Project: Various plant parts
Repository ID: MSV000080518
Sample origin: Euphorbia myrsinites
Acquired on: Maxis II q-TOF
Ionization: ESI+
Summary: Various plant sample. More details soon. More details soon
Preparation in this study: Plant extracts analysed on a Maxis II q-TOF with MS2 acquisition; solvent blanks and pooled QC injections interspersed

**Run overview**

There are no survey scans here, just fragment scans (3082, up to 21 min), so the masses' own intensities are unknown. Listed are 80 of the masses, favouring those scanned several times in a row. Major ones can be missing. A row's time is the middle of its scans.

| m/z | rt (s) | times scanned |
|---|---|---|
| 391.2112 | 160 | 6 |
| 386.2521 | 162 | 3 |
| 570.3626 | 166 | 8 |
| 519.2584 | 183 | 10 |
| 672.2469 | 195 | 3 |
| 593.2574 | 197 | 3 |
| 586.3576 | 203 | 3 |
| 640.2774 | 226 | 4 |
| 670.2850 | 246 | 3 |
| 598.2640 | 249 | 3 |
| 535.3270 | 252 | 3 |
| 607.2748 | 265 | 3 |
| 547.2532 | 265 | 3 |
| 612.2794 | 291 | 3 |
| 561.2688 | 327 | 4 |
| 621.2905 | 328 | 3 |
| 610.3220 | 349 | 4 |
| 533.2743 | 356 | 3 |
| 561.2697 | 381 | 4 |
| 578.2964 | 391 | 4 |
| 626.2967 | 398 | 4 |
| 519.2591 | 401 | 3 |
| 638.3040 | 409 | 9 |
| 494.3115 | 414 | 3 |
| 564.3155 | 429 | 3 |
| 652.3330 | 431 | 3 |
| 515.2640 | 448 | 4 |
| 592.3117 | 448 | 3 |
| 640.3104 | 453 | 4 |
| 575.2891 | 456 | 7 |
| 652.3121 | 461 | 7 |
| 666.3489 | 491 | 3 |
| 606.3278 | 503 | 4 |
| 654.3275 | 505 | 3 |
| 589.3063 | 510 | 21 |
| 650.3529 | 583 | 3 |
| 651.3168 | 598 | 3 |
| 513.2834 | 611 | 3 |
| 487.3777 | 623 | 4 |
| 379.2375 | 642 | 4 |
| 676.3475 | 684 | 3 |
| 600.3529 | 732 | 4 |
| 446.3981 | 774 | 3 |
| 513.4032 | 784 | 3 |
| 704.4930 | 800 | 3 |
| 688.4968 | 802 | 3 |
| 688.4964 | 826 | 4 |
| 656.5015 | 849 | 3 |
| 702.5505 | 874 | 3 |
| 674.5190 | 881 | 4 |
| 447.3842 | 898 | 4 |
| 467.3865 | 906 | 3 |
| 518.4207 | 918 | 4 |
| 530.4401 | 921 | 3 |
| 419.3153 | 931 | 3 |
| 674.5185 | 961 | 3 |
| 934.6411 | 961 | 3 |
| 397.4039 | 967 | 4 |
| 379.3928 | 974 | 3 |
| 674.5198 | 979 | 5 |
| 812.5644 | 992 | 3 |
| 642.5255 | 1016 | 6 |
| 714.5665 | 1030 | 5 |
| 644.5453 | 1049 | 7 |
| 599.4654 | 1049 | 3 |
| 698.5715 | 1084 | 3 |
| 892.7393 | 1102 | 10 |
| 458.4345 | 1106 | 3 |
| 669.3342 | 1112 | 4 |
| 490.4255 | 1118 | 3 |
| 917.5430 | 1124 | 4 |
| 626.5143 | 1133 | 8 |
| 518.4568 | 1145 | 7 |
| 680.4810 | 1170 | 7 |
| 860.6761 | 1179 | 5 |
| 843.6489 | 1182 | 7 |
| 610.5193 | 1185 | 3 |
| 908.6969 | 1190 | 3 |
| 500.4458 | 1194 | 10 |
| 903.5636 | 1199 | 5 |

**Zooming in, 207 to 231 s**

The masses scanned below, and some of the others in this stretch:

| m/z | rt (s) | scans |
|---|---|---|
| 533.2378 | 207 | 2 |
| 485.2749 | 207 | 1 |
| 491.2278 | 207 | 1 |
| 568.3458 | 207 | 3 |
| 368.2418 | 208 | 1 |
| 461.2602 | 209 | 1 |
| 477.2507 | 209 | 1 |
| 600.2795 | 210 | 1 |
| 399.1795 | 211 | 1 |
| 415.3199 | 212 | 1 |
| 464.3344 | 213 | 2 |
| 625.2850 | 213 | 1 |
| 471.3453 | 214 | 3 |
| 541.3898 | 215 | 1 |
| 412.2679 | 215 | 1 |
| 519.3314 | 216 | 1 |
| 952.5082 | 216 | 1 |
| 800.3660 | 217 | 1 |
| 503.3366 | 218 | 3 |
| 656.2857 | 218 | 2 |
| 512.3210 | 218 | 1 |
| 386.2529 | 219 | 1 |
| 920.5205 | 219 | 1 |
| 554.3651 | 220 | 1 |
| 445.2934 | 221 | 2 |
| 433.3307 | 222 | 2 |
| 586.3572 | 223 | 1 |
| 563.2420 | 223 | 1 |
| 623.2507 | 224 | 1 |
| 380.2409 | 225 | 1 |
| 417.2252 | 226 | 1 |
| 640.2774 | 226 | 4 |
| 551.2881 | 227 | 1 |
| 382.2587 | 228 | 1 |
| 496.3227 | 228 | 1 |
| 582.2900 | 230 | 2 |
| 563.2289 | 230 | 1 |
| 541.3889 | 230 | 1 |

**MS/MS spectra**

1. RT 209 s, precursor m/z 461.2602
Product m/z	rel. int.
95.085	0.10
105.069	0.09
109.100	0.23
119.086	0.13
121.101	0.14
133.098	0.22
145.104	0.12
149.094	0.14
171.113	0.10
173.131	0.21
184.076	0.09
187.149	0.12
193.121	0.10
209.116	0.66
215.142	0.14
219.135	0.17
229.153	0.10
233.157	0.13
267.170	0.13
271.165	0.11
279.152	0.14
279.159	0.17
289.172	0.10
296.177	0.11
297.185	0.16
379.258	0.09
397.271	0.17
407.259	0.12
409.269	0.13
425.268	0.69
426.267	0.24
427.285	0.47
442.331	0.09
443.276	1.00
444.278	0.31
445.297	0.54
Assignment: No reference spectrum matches. No formula scored well. Fragments with one fitting formula: 109.100 C8H13+, 105.069 C8H9+, 95.085 C7H11+.

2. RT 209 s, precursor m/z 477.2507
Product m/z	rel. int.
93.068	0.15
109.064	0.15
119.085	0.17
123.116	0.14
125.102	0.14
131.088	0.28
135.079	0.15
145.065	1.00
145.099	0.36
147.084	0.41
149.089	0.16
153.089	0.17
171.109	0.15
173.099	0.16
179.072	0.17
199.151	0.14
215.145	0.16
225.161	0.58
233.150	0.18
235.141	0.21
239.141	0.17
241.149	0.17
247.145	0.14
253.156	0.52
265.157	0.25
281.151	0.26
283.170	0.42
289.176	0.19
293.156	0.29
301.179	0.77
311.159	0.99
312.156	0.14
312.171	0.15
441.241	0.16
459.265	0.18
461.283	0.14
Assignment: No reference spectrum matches. No formula scored well. Fragments with one fitting formula: 123.116 C9H15+, 119.085 C9H11+.

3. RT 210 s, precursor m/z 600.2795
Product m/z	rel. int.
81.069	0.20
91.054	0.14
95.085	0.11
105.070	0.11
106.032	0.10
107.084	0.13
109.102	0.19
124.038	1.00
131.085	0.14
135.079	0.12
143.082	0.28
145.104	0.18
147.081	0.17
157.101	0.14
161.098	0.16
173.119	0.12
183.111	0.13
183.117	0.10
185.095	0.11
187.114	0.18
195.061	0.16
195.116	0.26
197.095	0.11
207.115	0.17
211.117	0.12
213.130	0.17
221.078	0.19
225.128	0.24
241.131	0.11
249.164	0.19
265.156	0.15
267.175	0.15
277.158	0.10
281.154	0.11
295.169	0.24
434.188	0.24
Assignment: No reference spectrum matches. Ranked ion formulas (unconfirmed): C27H47NNaO10S+ 0.14. Fragments with one fitting formula: 157.101 C12H13+, 131.085 C10H11+, 95.085 C7H11+, 91.054 C7H7+, 81.069 C6H9+.

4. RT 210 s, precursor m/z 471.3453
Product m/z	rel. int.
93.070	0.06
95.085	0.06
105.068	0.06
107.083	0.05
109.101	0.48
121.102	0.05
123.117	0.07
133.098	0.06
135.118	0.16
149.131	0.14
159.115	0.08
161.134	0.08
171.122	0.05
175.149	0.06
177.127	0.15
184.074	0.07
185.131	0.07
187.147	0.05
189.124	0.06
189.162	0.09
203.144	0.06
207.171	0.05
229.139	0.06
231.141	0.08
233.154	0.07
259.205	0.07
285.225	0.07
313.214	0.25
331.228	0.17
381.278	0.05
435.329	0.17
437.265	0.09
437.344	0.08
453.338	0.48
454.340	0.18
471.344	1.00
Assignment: Ion formula C30H47O4+; adduct and structure open.

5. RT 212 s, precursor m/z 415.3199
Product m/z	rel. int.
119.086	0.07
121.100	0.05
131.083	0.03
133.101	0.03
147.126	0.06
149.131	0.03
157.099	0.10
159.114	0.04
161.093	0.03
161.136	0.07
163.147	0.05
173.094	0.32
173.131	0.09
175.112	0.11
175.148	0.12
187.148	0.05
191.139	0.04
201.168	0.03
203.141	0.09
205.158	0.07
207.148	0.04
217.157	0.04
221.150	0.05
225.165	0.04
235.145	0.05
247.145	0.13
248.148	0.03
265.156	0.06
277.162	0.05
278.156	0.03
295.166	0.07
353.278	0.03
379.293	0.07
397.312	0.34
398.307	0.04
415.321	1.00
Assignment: Assigned product ions: 205.158 C14H21O+, 187.148 C14H19+, 175.148 C13H19+, 173.131 C13H17+, 173.094 C12H13O+, 163.147 C12H19+. Ion formula C27H43O3+; adduct and structure open.

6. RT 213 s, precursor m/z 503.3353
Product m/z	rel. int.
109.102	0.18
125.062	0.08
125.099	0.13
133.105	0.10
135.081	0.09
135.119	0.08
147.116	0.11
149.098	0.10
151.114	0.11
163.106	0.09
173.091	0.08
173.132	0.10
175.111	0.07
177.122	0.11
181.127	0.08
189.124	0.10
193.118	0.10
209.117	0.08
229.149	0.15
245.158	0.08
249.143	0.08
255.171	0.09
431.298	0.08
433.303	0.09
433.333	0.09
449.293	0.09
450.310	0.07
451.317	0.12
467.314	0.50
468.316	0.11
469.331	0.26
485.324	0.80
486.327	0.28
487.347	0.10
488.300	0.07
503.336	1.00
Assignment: Best ion formula, uncertain: C30H47O6+.

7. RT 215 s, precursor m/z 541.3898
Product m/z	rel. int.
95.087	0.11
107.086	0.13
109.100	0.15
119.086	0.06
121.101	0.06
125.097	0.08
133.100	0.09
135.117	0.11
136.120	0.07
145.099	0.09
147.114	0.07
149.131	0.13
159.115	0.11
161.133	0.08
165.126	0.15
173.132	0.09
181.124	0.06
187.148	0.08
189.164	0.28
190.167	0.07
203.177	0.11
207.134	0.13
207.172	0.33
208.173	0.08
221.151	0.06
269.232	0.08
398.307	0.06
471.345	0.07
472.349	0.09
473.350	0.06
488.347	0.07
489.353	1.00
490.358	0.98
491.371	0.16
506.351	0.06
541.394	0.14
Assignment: Ion formula C30H54NO7+; adduct and structure open. What was isolated is the M+1 isotope of that ion.

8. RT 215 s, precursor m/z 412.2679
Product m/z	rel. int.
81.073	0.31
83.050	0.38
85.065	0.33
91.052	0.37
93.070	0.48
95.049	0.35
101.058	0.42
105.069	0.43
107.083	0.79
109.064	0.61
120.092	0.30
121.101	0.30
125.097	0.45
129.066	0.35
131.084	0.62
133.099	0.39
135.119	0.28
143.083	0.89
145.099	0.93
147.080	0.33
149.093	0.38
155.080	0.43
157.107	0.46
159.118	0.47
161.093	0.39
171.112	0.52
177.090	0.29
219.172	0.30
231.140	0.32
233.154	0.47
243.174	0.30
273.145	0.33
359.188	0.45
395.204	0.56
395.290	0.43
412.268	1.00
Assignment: Best ion formula, uncertain: C22H38NO6+. Some main peaks are unassigned, so the spectrum may be mixed.

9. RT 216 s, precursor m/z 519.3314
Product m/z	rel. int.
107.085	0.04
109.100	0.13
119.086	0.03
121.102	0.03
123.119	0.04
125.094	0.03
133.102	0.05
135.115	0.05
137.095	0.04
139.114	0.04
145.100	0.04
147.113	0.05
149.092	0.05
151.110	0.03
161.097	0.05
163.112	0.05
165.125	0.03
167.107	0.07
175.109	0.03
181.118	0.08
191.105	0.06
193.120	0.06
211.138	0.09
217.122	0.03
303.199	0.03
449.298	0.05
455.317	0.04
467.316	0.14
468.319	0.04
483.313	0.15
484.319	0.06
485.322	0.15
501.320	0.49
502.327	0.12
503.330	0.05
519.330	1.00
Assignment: Best ion formula, uncertain: C31H43N4O3+.

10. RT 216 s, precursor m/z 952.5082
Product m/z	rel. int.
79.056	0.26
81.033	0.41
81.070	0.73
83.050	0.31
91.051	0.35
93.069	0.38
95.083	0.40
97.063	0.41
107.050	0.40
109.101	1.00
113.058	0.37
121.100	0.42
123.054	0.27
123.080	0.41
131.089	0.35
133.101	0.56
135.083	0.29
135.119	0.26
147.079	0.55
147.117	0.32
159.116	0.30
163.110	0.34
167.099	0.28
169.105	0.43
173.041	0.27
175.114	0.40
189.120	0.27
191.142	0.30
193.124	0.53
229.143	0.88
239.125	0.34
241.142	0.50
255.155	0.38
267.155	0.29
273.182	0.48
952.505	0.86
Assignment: Fragments: 229.143 C12H21O4+, 147.079 C10H11O+, 109.101 C8H13+, 81.070 C6H9+. Best ion formula, uncertain: C45H78NO20+.

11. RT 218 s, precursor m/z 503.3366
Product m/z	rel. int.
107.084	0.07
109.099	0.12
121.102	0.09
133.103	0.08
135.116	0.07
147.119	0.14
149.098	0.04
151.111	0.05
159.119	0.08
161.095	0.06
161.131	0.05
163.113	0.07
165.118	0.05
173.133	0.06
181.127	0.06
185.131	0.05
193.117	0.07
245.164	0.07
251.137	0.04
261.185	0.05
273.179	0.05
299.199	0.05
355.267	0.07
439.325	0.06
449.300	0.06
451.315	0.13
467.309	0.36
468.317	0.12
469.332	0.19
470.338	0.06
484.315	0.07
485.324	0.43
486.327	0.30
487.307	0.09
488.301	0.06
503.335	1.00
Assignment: Ion formula C30H47O6+; adduct and structure open.

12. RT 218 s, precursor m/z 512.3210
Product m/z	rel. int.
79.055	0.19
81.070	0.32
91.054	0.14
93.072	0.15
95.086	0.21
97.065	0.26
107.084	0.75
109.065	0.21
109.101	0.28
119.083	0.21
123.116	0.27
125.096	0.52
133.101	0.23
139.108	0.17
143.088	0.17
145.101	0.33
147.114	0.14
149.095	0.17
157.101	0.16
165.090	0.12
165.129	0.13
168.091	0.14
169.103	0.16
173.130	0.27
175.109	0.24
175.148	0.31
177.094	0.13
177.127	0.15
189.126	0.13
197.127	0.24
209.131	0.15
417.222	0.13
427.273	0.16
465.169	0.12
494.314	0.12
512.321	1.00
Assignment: Best ion formula, uncertain: C27H46NO8+. A better scan would help confirm this.

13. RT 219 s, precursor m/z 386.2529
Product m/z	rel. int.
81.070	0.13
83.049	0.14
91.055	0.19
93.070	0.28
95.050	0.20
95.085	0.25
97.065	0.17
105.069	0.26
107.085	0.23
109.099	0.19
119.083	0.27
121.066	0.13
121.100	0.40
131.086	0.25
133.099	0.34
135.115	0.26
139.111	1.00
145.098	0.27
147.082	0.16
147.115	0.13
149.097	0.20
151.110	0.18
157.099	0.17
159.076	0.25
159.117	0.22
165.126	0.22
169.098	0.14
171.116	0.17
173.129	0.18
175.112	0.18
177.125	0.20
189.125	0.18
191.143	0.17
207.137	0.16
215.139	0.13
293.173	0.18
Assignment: Best ion formula, uncertain: C20H36NO6+.

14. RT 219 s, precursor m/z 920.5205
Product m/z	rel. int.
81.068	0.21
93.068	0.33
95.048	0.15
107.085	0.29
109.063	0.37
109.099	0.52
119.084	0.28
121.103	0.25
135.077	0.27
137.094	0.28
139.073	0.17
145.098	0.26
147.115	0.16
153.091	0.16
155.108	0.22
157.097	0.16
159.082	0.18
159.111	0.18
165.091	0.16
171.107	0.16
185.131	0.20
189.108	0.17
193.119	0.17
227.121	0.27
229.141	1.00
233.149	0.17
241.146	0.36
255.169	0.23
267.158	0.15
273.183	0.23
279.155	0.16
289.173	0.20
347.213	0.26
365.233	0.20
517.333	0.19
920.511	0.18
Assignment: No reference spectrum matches. No formula scored well. Fragments with one fitting formula: 165.091 C10H13O2+, 153.091 C9H13O2+, 107.085 C8H11+.

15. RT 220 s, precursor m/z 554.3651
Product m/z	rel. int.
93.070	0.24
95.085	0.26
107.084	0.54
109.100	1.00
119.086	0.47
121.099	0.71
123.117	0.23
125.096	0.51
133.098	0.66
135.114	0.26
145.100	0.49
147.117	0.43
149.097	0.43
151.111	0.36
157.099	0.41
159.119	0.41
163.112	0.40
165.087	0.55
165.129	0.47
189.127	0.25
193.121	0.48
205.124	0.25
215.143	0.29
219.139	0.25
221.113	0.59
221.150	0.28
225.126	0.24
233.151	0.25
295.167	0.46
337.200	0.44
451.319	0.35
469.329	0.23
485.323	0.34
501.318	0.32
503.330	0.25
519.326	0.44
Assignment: Best ion formula, uncertain: C30H52NO8+. This ion alone may not settle the call.

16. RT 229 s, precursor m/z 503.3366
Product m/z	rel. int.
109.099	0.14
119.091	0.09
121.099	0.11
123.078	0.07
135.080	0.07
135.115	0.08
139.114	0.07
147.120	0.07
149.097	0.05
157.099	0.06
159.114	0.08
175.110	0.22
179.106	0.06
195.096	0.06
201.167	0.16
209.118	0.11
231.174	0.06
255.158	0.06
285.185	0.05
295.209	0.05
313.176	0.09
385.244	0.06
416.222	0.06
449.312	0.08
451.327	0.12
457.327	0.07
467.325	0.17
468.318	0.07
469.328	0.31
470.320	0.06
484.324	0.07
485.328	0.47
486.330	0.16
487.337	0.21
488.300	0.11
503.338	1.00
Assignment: Ion formula C30H47O6+; adduct and structure open.

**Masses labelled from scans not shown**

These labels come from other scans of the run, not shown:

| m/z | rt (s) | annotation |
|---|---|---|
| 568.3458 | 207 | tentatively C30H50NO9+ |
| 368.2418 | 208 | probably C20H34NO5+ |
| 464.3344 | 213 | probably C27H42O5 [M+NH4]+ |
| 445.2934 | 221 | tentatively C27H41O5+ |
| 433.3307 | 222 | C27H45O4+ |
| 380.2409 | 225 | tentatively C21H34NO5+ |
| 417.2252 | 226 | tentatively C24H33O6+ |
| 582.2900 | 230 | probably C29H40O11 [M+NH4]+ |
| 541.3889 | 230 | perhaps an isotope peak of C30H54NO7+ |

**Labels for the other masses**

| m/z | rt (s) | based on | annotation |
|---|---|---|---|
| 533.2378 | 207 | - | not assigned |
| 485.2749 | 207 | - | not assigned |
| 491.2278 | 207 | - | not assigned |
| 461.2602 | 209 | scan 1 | not assigned |
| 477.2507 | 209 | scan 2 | not assigned |
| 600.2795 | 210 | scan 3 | not assigned |
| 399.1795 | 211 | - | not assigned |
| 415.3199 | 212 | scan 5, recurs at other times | probably C27H43O3+ (perhaps background, or a peak's tail) |
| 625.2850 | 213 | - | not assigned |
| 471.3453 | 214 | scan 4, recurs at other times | probably C30H47O4+ (perhaps background, or a peak's tail) |
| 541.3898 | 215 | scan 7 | perhaps an isotope peak of C30H54NO7+ |
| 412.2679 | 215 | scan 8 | tentatively C22H38NO6+ (the spectrum may be mixed) |
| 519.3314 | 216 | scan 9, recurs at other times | tentatively C31H43N4O3+ (perhaps background, or a peak's tail) |
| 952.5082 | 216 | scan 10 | tentatively C45H78NO20+ |
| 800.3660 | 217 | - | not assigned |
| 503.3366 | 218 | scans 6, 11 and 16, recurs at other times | tentatively C30H47O6+ (perhaps background, or a peak's tail) |
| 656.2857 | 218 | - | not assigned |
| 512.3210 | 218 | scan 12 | tentatively C27H46NO8+ |
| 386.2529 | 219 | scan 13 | tentatively C20H36NO6+ |
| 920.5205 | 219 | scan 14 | not assigned |
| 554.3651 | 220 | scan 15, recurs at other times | tentatively C30H52NO8+ (perhaps background, or a peak's tail) |
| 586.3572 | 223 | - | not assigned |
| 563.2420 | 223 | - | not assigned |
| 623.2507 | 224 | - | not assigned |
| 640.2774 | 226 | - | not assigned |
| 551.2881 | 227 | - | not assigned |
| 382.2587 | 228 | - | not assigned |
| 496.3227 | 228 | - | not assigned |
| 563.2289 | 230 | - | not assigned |